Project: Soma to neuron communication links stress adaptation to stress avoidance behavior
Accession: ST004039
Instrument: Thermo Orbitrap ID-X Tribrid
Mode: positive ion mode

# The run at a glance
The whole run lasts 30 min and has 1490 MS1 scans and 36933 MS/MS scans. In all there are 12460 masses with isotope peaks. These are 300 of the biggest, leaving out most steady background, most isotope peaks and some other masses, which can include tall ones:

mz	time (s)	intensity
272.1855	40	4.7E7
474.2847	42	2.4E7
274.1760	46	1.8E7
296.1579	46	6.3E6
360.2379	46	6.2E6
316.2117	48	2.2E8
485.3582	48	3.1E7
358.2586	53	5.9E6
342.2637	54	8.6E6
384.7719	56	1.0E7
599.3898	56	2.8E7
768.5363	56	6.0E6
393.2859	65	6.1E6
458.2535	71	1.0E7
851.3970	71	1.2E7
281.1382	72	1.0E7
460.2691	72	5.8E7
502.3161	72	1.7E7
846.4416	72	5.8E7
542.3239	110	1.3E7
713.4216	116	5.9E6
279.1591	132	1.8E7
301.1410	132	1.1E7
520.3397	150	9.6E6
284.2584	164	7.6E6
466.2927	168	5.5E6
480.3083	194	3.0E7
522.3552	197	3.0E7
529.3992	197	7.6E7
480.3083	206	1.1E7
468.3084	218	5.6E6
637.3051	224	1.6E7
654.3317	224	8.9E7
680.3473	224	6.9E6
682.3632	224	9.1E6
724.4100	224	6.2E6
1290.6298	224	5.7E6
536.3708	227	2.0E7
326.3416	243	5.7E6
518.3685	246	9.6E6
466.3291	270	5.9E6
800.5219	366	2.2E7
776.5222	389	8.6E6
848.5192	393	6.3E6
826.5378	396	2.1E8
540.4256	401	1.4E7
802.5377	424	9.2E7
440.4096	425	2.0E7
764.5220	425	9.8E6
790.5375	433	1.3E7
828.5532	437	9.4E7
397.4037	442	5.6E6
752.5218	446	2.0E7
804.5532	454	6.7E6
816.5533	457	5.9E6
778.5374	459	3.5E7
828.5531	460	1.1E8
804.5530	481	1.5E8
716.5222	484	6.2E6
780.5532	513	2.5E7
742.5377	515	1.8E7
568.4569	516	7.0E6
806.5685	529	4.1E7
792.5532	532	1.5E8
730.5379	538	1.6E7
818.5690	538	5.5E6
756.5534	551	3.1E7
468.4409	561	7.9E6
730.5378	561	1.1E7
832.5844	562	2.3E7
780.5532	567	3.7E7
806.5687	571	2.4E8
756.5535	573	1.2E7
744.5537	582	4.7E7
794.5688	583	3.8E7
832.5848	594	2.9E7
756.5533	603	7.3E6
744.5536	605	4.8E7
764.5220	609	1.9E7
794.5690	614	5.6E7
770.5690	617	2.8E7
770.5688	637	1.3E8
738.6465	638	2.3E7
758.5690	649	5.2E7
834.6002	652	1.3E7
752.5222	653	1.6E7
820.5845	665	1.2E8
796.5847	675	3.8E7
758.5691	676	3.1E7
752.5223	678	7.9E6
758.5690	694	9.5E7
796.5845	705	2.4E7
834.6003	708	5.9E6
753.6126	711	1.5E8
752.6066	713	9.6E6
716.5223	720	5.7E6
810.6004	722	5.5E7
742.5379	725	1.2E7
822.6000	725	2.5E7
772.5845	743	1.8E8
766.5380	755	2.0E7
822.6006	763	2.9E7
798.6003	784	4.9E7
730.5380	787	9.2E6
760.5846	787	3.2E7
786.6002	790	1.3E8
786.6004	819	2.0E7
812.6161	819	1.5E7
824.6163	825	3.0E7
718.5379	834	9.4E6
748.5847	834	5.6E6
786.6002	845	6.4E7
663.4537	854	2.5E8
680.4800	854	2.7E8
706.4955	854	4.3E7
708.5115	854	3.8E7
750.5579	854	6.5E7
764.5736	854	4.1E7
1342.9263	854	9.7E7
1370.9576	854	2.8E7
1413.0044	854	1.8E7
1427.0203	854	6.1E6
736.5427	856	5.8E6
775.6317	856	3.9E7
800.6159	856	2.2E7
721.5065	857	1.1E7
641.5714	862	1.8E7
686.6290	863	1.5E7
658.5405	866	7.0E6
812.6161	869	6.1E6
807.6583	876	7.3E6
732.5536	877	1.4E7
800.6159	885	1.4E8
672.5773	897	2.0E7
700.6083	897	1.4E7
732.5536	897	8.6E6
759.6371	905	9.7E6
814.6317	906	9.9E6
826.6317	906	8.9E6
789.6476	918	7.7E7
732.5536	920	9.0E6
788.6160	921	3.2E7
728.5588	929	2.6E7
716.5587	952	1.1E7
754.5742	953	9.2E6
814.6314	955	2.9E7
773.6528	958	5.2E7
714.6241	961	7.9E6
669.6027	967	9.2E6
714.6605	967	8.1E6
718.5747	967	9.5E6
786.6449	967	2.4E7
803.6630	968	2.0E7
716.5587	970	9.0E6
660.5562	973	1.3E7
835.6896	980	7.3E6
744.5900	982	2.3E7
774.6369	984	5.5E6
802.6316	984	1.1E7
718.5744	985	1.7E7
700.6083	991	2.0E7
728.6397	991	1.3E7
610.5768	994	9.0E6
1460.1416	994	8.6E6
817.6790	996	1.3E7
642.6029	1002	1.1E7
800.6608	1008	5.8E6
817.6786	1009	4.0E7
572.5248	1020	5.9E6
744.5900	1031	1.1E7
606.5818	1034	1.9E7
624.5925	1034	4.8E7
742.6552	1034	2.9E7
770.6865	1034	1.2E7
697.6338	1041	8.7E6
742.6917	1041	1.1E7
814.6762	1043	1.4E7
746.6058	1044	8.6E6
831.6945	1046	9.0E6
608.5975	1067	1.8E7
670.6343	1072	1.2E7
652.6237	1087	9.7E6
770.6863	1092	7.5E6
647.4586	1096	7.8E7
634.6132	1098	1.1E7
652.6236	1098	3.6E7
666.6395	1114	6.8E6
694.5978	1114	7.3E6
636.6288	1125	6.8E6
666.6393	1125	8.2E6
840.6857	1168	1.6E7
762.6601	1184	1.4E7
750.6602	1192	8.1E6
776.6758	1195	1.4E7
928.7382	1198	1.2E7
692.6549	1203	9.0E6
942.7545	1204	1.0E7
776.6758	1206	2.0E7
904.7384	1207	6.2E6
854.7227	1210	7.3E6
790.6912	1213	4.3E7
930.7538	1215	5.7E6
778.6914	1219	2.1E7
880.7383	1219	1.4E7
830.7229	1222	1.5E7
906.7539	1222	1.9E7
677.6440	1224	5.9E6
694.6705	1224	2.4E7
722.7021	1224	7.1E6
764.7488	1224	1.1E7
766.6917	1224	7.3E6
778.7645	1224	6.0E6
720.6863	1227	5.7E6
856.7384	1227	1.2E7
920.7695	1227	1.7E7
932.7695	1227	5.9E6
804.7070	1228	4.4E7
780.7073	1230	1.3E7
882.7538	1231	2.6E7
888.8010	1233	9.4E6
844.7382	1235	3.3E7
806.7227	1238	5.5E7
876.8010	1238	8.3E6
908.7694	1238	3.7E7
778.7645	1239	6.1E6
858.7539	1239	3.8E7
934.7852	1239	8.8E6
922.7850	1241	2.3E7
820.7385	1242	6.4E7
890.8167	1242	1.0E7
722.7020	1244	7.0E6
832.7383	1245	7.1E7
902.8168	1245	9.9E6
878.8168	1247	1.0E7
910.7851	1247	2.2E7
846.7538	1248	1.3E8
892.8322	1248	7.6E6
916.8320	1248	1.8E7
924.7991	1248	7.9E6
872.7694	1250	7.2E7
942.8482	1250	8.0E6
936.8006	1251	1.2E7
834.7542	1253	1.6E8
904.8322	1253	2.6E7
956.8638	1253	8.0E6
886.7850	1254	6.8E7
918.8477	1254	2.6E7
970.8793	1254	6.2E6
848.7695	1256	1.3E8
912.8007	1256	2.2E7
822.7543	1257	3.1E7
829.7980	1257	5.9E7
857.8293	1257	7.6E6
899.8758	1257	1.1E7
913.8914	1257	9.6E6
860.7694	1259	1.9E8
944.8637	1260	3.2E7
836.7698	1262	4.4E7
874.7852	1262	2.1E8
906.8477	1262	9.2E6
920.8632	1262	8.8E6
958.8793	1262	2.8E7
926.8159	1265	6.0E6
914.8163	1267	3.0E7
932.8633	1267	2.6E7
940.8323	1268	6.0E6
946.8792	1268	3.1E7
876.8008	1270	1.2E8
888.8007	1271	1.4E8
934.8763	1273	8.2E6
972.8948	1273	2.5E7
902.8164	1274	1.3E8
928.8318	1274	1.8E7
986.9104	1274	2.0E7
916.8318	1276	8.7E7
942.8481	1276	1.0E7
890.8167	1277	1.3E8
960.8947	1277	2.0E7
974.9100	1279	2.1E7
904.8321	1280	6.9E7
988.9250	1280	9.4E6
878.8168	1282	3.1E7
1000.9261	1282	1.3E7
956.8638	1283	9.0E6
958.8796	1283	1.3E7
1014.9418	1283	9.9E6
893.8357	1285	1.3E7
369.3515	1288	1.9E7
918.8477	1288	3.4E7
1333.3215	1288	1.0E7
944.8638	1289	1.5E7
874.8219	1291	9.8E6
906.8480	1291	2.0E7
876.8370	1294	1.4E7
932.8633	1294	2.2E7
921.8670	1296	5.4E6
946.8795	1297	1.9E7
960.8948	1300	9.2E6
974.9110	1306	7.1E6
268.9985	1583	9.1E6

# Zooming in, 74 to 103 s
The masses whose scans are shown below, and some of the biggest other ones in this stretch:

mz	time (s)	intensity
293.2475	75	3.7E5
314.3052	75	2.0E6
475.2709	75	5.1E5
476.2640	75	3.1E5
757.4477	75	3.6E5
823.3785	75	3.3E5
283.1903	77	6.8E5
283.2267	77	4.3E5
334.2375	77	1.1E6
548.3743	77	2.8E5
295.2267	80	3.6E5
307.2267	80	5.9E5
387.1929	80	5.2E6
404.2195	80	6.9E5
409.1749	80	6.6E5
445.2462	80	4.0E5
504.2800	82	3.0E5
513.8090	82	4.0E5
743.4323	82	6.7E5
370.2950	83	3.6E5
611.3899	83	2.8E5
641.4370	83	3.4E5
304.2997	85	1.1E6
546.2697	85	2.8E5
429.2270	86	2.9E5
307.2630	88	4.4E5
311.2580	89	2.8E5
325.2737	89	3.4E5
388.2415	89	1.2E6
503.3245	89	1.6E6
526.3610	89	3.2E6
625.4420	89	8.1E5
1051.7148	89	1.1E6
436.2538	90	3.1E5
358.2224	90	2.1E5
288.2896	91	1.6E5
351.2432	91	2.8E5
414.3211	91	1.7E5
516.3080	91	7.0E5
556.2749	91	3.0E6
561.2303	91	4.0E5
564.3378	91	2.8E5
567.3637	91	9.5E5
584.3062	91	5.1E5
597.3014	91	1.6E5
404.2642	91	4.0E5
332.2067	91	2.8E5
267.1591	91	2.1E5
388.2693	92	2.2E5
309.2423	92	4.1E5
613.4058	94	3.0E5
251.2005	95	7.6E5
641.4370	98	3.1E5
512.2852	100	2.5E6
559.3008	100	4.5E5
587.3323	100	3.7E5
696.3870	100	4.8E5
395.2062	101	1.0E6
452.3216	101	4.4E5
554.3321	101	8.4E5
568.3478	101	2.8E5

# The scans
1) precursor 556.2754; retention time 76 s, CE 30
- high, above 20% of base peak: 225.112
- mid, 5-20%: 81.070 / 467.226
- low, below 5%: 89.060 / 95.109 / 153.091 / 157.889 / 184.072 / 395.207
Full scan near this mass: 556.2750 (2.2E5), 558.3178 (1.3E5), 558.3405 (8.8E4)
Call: Ion C27H42NO11+, likely [M+NH4]+ of C27H38O11; structure open. Likely class: Carboxylic acids and derivatives.
Peak formulas, by exact mass:
81.070 C6H9+
89.060 C4H9O2+
153.091 C9H13O2+
225.112 C12H17O4+
467.226 C24H35O9+
Structure candidates for C27H38O11 [M+NH4]+, most likely first:
C=CC(=O)OCC(CC)(COCCC(=O)OCC(CC)(COC(=O)C=C)COC(=O)C=C)COC(=O)C=C: 0.46
C=CC(=O)OCCC(=O)OCC(CC)(COCC(CC)(COC(=O)C=C)COC(=O)C=C)COC(=O)C=C (in silico): 0.04
none of these: 0.50

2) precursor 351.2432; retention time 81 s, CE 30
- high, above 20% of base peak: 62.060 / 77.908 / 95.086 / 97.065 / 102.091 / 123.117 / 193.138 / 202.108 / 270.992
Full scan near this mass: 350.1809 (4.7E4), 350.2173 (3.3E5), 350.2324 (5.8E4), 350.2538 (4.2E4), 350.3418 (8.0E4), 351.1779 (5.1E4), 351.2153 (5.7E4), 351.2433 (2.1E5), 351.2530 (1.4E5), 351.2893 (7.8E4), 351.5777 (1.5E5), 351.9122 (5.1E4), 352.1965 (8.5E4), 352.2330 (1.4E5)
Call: Low-mass fragments fit 102.091 C5H12NO+, 97.065 C6H9O+, 95.086 C7H11+, 62.060 C2H8NO+. The spectrum may be mixed.

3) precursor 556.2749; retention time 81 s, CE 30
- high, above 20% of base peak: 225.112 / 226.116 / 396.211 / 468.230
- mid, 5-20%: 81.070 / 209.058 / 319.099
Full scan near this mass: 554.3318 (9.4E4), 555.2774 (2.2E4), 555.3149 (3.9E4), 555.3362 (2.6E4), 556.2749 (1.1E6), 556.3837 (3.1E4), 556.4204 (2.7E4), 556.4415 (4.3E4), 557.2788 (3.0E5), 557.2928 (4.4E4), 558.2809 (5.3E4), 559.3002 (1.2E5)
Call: Ion C27H42NO11+, likely [M+NH4]+ of C27H38O11; structure open. Likely class: Carboxylic acids and derivatives. A better scan would help confirm this.
Peak formulas, by exact mass:
81.070 C6H9+
209.058 C14H9O2+
225.112 C12H17O4+
Structure candidates for C27H38O11 [M+NH4]+, most likely first:
C=CC(=O)OCC(CC)(COCCC(=O)OCC(CC)(COC(=O)C=C)COC(=O)C=C)COC(=O)C=C: 0.33
C=CC(=O)OCCC(=O)OCC(CC)(COCC(CC)(COC(=O)C=C)COC(=O)C=C)COC(=O)C=C (in silico): 0.03
none of these: 0.64

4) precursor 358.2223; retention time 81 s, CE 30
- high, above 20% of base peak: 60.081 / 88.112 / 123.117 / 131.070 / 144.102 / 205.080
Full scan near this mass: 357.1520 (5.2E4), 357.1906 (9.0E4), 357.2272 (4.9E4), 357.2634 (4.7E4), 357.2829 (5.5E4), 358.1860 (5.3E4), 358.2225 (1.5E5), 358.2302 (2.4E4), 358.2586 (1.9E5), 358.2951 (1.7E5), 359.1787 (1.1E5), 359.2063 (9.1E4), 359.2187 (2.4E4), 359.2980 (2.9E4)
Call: Tentative composition C18H32NO6+. A better scan would help confirm this. The spectrum may be mixed.
Peak formulas, by exact mass:
60.081 C3H10N+
88.112 C5H14N+
123.117 C9H15+
131.070 C6H11O3+
144.102 C7H14NO2+

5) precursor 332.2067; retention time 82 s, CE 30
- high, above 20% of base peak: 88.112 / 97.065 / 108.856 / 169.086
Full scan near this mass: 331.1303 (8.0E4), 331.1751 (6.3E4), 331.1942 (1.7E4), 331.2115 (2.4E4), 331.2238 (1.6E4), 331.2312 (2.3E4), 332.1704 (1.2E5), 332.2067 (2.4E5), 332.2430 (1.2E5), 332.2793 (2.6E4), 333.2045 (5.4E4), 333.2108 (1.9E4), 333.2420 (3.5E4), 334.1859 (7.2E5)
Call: Tentative composition C16H30NO6+. The spectrum may be mixed.
Peak formulas, by exact mass:
88.112 C5H14N+
97.065 C6H9O+
169.086 C9H13O3+

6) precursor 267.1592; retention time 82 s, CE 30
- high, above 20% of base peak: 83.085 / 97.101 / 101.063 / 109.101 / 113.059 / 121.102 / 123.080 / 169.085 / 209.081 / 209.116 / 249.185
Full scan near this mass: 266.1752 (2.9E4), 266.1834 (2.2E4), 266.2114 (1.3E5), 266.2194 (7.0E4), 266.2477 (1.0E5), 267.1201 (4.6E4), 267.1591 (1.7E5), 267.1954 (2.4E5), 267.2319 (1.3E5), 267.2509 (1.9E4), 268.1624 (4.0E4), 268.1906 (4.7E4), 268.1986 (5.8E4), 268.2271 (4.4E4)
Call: Composition C15H23O4+; not identified further.
Peak formulas, by exact mass:
83.085 C6H11+
97.101 C7H13+
109.101 C8H13+
113.059 C6H9O2+
121.102 C9H13+
123.080 C8H11O+
169.085 C9H13O3+
209.081 C11H13O4+
209.116 C12H17O3+
Structure candidates for C15H22O4 [M+H]+, most likely first:
4-hydroxy-3-pentanoyl-6-pentylpyran-2-one, CCCCCc1cc(O)c(C(=O)CCCC)c(=O)o1: 0.14
Leptospermone, CC(C)CC(=O)C1C(=O)C(C)(C)C(=O)C(C)(C)C1=O: 0.05
none of these: 0.81

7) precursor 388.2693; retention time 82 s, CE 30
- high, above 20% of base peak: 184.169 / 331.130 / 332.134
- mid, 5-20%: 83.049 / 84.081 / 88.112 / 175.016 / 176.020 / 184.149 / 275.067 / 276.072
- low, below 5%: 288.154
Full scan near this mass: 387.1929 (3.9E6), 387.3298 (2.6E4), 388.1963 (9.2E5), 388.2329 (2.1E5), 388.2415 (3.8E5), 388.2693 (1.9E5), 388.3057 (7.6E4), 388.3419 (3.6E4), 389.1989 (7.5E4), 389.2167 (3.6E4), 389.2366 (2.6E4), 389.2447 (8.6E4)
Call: Low-mass fragments fit 88.112 C5H14N+, 84.081 C5H10N+, 83.049 C5H7O+. The spectrum may be mixed.

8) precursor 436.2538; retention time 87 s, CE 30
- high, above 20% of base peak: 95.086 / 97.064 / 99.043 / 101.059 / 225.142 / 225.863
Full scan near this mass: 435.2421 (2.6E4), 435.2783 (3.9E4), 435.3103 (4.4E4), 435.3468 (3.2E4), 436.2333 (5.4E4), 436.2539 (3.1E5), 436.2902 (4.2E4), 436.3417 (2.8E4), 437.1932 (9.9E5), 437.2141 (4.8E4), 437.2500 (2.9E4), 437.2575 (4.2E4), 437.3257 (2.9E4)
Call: Tentative composition C20H38NO9+. The call may need more than this one scan.
Peak formulas, by exact mass:
95.086 C7H11+
97.064 C6H9O+
99.043 C5H7O2+
101.059 C5H9O2+

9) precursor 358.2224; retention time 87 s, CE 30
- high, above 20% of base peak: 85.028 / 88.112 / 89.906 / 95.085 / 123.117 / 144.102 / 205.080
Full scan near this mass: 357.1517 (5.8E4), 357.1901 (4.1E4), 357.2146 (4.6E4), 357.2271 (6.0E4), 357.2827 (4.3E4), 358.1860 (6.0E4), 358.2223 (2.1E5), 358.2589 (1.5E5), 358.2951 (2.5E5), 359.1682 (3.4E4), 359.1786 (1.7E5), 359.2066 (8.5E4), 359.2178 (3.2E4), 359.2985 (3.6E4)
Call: Composition C18H32NO6+; not identified further. Likely class: Fatty Acyls.
Peak formulas, by exact mass:
85.028 C4H5O2+
88.112 C5H14N+
95.085 C7H11+
123.117 C9H15+
144.102 C7H14NO2+

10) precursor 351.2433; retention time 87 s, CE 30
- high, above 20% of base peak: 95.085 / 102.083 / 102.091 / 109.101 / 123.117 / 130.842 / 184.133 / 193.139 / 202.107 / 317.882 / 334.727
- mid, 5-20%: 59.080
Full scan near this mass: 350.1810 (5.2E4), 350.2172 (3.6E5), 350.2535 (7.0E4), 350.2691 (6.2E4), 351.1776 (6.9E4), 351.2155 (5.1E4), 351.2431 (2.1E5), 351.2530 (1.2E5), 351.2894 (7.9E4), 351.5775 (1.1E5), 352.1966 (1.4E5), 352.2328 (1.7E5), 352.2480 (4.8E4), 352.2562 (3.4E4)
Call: Low-mass fragments fit 123.117 C9H15+, 109.101 C8H13+, 95.085 C7H11+. The spectrum may be mixed.

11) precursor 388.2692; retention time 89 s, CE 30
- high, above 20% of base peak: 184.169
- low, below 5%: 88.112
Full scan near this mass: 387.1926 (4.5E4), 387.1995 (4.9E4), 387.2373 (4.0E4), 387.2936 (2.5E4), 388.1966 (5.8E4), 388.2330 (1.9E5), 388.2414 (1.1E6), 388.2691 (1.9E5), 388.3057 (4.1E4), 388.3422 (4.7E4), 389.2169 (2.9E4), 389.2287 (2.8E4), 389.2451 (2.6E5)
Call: Tentative composition C20H38NO6+. A better scan would help confirm this. The spectrum may be mixed.
Peak formulas, by exact mass:
88.112 C5H14N+
184.169 C11H22NO+

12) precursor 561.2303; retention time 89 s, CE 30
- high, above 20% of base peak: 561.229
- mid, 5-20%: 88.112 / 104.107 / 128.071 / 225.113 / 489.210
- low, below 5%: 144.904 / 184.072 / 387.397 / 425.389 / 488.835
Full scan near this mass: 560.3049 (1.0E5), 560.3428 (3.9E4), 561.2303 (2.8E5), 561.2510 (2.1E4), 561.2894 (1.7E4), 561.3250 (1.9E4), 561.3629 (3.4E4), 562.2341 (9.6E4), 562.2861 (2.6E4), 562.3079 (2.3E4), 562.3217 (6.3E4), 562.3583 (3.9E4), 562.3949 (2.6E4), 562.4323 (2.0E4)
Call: This mass peaks at the same time as that of scan 1, and together they fit one molecule, C27H38O11, as [M+NH4]+ there and [M+Na]+ here. So this ion is probably C27H38NaO11+.

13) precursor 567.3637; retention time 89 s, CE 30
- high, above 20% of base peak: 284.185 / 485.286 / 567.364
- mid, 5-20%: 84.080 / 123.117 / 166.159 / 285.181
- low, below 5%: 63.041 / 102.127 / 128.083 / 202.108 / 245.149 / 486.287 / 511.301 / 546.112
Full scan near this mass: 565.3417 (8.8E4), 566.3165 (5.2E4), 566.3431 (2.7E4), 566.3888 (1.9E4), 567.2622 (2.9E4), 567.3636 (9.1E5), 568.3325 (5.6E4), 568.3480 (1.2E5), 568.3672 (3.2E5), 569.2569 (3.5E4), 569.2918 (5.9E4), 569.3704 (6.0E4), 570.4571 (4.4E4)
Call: Tentative composition C30H51N2O8+. A better scan would help confirm this.
Peak formulas, by exact mass:
84.080 C5H10N+
102.127 C6H16N+
123.117 C9H15+
166.159 C11H20N+
202.108 C9H16NO4+
245.149 C11H21N2O4+
284.185 C15H26NO4+
285.181 C14H25N2O4+
485.286 C24H41N2O8+
511.301 C26H43N2O8+
567.364 C30H51N2O8+ precursor

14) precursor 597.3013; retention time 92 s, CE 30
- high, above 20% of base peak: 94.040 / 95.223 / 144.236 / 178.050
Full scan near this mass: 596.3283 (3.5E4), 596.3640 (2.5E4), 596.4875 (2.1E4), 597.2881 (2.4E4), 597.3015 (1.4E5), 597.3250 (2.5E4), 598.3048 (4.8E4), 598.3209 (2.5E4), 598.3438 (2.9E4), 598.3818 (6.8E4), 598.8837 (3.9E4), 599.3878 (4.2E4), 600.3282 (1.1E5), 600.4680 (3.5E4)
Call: Tentative composition C29H45N2O11+. Another ion of the same compound would help confirm this.

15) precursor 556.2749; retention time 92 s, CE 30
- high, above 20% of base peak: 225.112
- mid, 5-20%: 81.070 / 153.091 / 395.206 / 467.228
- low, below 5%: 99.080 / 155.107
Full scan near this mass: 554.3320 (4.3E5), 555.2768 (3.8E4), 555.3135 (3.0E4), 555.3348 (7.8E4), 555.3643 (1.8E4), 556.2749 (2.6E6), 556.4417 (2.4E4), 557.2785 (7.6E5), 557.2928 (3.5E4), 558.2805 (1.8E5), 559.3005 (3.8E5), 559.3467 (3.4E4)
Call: Ion C27H42NO11+, likely [M+NH4]+ of C27H38O11; structure open. Likely class: Carboxylic acids and derivatives.
Peak formulas, by exact mass:
81.070 C6H9+
99.080 C6H11O+
153.091 C9H13O2+
155.107 C9H15O2+
225.112 C12H17O4+
395.206 C21H31O7+
467.228 C24H35O9+
Structure candidates for C27H38O11 [M+NH4]+, most likely first:
C=CC(=O)OCC(CC)(COCCC(=O)OCC(CC)(COC(=O)C=C)COC(=O)C=C)COC(=O)C=C: 0.46
C=CC(=O)OCCC(=O)OCC(CC)(COCC(CC)(COC(=O)C=C)COC(=O)C=C)COC(=O)C=C (in silico): 0.04
none of these: 0.50

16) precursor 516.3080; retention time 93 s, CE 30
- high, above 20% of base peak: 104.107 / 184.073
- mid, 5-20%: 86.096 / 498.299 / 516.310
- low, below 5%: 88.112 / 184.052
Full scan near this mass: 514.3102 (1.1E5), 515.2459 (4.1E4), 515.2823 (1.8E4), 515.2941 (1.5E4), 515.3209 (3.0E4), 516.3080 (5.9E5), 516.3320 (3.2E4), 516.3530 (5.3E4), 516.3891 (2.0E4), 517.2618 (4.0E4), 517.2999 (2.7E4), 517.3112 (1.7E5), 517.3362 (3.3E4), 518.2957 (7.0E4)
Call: Level 3: LPC 18:4 | C26H46NO7P | [M+H]+.
Peak formulas, by exact mass:
86.096 C5H12N+
88.112 C5H14N+
104.107 C5H14NO+
184.073 C5H15NO4P+
498.299 C26H45NO6P+
516.310 C26H47NO7P+ precursor

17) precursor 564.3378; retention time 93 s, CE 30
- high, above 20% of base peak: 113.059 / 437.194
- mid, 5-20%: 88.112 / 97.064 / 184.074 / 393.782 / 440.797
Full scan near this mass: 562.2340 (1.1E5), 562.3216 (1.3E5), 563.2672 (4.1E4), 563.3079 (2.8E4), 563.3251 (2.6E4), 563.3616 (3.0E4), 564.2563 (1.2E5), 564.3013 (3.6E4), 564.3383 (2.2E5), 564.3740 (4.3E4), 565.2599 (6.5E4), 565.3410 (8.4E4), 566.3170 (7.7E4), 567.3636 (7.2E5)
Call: Tentative composition C27H50NO11+. A better scan would help confirm this.
Peak formulas, by exact mass:
88.112 C5H14N+
97.064 C6H9O+
113.059 C6H9O2+

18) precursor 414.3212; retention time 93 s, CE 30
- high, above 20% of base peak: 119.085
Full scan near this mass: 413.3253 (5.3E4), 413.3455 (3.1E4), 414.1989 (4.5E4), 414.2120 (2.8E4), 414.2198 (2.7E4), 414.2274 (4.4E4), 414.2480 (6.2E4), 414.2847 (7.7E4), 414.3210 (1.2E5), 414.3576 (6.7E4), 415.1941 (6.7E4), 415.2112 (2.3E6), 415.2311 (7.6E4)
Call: Tentative composition C23H44NO5+. The spectrum may be mixed.
Peak formulas, by exact mass:
119.085 C9H11+

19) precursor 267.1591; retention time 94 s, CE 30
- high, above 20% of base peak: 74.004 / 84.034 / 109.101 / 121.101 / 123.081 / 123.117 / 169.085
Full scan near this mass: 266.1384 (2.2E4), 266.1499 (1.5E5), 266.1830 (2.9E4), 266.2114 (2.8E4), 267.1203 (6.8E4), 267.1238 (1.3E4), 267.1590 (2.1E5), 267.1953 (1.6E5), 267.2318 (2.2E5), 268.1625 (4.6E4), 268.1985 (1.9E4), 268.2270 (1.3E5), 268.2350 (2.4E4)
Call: Composition C15H23O4+; not identified further.
Peak formulas, by exact mass:
109.101 C8H13+
121.101 C9H13+
123.081 C8H11O+
123.117 C9H15+
169.085 C9H13O3+

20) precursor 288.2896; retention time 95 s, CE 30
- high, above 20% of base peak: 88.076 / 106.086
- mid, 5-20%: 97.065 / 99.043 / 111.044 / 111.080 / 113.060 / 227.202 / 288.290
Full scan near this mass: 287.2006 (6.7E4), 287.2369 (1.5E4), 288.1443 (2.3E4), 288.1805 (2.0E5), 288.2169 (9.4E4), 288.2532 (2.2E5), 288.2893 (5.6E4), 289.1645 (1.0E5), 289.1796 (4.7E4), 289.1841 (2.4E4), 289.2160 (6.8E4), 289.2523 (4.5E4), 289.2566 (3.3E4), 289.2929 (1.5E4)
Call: Composition C17H38NO2+; not identified further. Likely class: Fatty Acyls.
Peak formulas, by exact mass:
97.065 C6H9O+
111.080 C7H11O+
288.290 C17H38NO2+ precursor

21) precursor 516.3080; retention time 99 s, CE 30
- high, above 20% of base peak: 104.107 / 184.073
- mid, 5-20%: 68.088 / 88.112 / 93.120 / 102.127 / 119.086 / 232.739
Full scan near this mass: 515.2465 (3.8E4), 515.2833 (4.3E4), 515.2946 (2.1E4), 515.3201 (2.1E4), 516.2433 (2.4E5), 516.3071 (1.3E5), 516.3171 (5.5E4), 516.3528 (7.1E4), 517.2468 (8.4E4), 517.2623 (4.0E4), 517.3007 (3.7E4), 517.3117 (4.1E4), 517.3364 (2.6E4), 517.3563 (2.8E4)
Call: Tentatively the lipid LPC 18:4 (C26H46NO7P, [M+H]+). The spectrum may be mixed.
Peak formulas, by exact mass:
88.112 C5H14N+
102.127 C6H16N+
104.107 C5H14NO+
119.086 C9H11+
184.073 C5H15NO4P+

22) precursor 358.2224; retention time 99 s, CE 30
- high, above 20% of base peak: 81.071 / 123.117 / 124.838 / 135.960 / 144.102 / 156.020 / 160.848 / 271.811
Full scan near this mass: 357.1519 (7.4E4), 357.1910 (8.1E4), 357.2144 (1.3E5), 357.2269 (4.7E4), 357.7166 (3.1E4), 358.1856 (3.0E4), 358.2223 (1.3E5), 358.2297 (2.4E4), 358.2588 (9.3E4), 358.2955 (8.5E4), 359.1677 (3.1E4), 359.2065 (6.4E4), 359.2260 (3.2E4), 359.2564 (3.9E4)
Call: Tentative composition C18H32NO6+. A better scan would help confirm this. The spectrum may be mixed.

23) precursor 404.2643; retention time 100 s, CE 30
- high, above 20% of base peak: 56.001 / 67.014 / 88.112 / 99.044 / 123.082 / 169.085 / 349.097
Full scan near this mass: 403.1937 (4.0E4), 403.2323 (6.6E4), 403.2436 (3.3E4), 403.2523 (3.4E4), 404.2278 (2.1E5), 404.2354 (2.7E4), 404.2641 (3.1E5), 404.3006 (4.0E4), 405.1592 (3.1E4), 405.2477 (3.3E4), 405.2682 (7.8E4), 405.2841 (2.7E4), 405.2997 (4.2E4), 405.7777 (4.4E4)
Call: Tentative composition C20H38NO7+. A better scan would help confirm this.
Peak formulas, by exact mass:
88.112 C5H14N+
99.044 C5H7O2+
169.085 C9H13O3+

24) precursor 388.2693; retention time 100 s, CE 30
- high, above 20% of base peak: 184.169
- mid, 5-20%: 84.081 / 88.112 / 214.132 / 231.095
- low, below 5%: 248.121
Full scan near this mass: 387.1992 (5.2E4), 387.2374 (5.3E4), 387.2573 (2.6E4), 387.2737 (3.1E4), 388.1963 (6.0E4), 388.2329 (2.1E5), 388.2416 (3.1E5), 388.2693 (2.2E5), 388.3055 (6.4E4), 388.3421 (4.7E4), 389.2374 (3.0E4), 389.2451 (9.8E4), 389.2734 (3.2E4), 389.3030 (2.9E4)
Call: Tentative composition C20H38NO6+. A better scan would help confirm this. The spectrum may be mixed.
Peak formulas, by exact mass:
84.081 C5H10N+
88.112 C5H14N+
184.169 C11H22NO+

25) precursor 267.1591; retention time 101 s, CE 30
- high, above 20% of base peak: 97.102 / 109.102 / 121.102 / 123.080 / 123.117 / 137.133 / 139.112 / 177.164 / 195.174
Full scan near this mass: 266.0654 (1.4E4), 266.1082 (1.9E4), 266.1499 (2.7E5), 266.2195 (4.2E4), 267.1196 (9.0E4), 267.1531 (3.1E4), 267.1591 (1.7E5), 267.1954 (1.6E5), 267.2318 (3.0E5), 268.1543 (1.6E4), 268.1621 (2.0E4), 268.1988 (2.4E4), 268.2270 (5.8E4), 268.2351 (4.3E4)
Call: Composition C15H23O4+; not identified further.
Peak formulas, by exact mass:
97.102 C7H13+
109.102 C8H13+
121.102 C9H13+
123.080 C8H11O+
123.117 C9H15+
137.133 C10H17+
139.112 C9H15O+
177.164 C13H21+
195.174 C13H23O+

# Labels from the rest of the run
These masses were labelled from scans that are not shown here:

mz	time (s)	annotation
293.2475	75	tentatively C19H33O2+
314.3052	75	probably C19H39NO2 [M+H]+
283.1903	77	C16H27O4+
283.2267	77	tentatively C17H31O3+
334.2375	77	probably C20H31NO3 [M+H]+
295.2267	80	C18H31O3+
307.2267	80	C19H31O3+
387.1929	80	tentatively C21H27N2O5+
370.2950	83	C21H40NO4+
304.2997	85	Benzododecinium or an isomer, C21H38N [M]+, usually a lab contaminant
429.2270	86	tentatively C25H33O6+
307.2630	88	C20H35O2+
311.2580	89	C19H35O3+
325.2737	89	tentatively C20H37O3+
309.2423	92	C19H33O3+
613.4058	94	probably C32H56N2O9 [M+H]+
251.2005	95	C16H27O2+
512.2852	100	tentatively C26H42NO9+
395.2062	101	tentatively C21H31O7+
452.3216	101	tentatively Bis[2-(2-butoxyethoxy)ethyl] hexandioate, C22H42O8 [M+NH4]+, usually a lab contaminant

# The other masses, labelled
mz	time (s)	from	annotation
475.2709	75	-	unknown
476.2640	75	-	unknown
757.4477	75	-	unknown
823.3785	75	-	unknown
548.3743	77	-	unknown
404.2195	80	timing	probably [M+NH4]+ of the molecule that gives 387.1929 (tentatively C21H26N2O5)
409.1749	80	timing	probably [M+Na]+ of the molecule that gives 387.1929 (tentatively C21H26N2O5)
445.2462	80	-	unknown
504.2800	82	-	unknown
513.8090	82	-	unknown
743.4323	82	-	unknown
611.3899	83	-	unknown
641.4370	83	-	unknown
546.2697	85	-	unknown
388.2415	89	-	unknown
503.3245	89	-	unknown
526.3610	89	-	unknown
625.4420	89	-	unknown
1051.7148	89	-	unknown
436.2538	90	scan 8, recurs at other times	tentatively C20H38NO9+ (perhaps background, or a peak's tail)
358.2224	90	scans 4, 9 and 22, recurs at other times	tentatively C18H32NO6+ (the spectrum may be mixed) (perhaps background, or a peak's tail)
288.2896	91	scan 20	C17H38NO2+
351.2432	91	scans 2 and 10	unknown
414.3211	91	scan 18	tentatively C23H44NO5+ (the spectrum may be mixed)
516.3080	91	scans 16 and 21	LPC 18:4, C26H46NO7P [M+H]+
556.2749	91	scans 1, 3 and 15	probably C27H38O11 [M+NH4]+
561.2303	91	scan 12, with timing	probably [M+Na]+ of the molecule that gives 556.2749 (C27H38O11)
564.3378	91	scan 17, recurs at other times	tentatively C27H50NO11+ (perhaps background, or a peak's tail)
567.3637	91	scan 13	tentatively C30H51N2O8+
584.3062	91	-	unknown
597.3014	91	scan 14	tentatively C29H45N2O11+
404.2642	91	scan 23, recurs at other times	tentatively C20H38NO7+ (perhaps background, or a peak's tail)
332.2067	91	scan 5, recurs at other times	tentatively C16H30NO6+ (the spectrum may be mixed) (perhaps background, or a peak's tail)
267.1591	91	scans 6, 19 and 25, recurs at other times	C15H23O4+ (perhaps background, or a peak's tail)
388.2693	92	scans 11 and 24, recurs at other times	tentatively C20H38NO6+ (the spectrum may be mixed) (perhaps background, or a peak's tail)
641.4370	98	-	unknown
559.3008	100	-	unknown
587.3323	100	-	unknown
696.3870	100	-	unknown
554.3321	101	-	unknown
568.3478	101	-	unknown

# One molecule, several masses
- At 80 s, 3 masses probably come from one molecule, C21H26N2O5: 387.1929 [M+H]+, 409.1749 [M+Na]+ and 404.2195 [M+NH4]+.
- At 91 s, 2 masses probably come from one molecule, C27H38O11: 556.2749 [M+NH4]+ and 561.2303 [M+Na]+.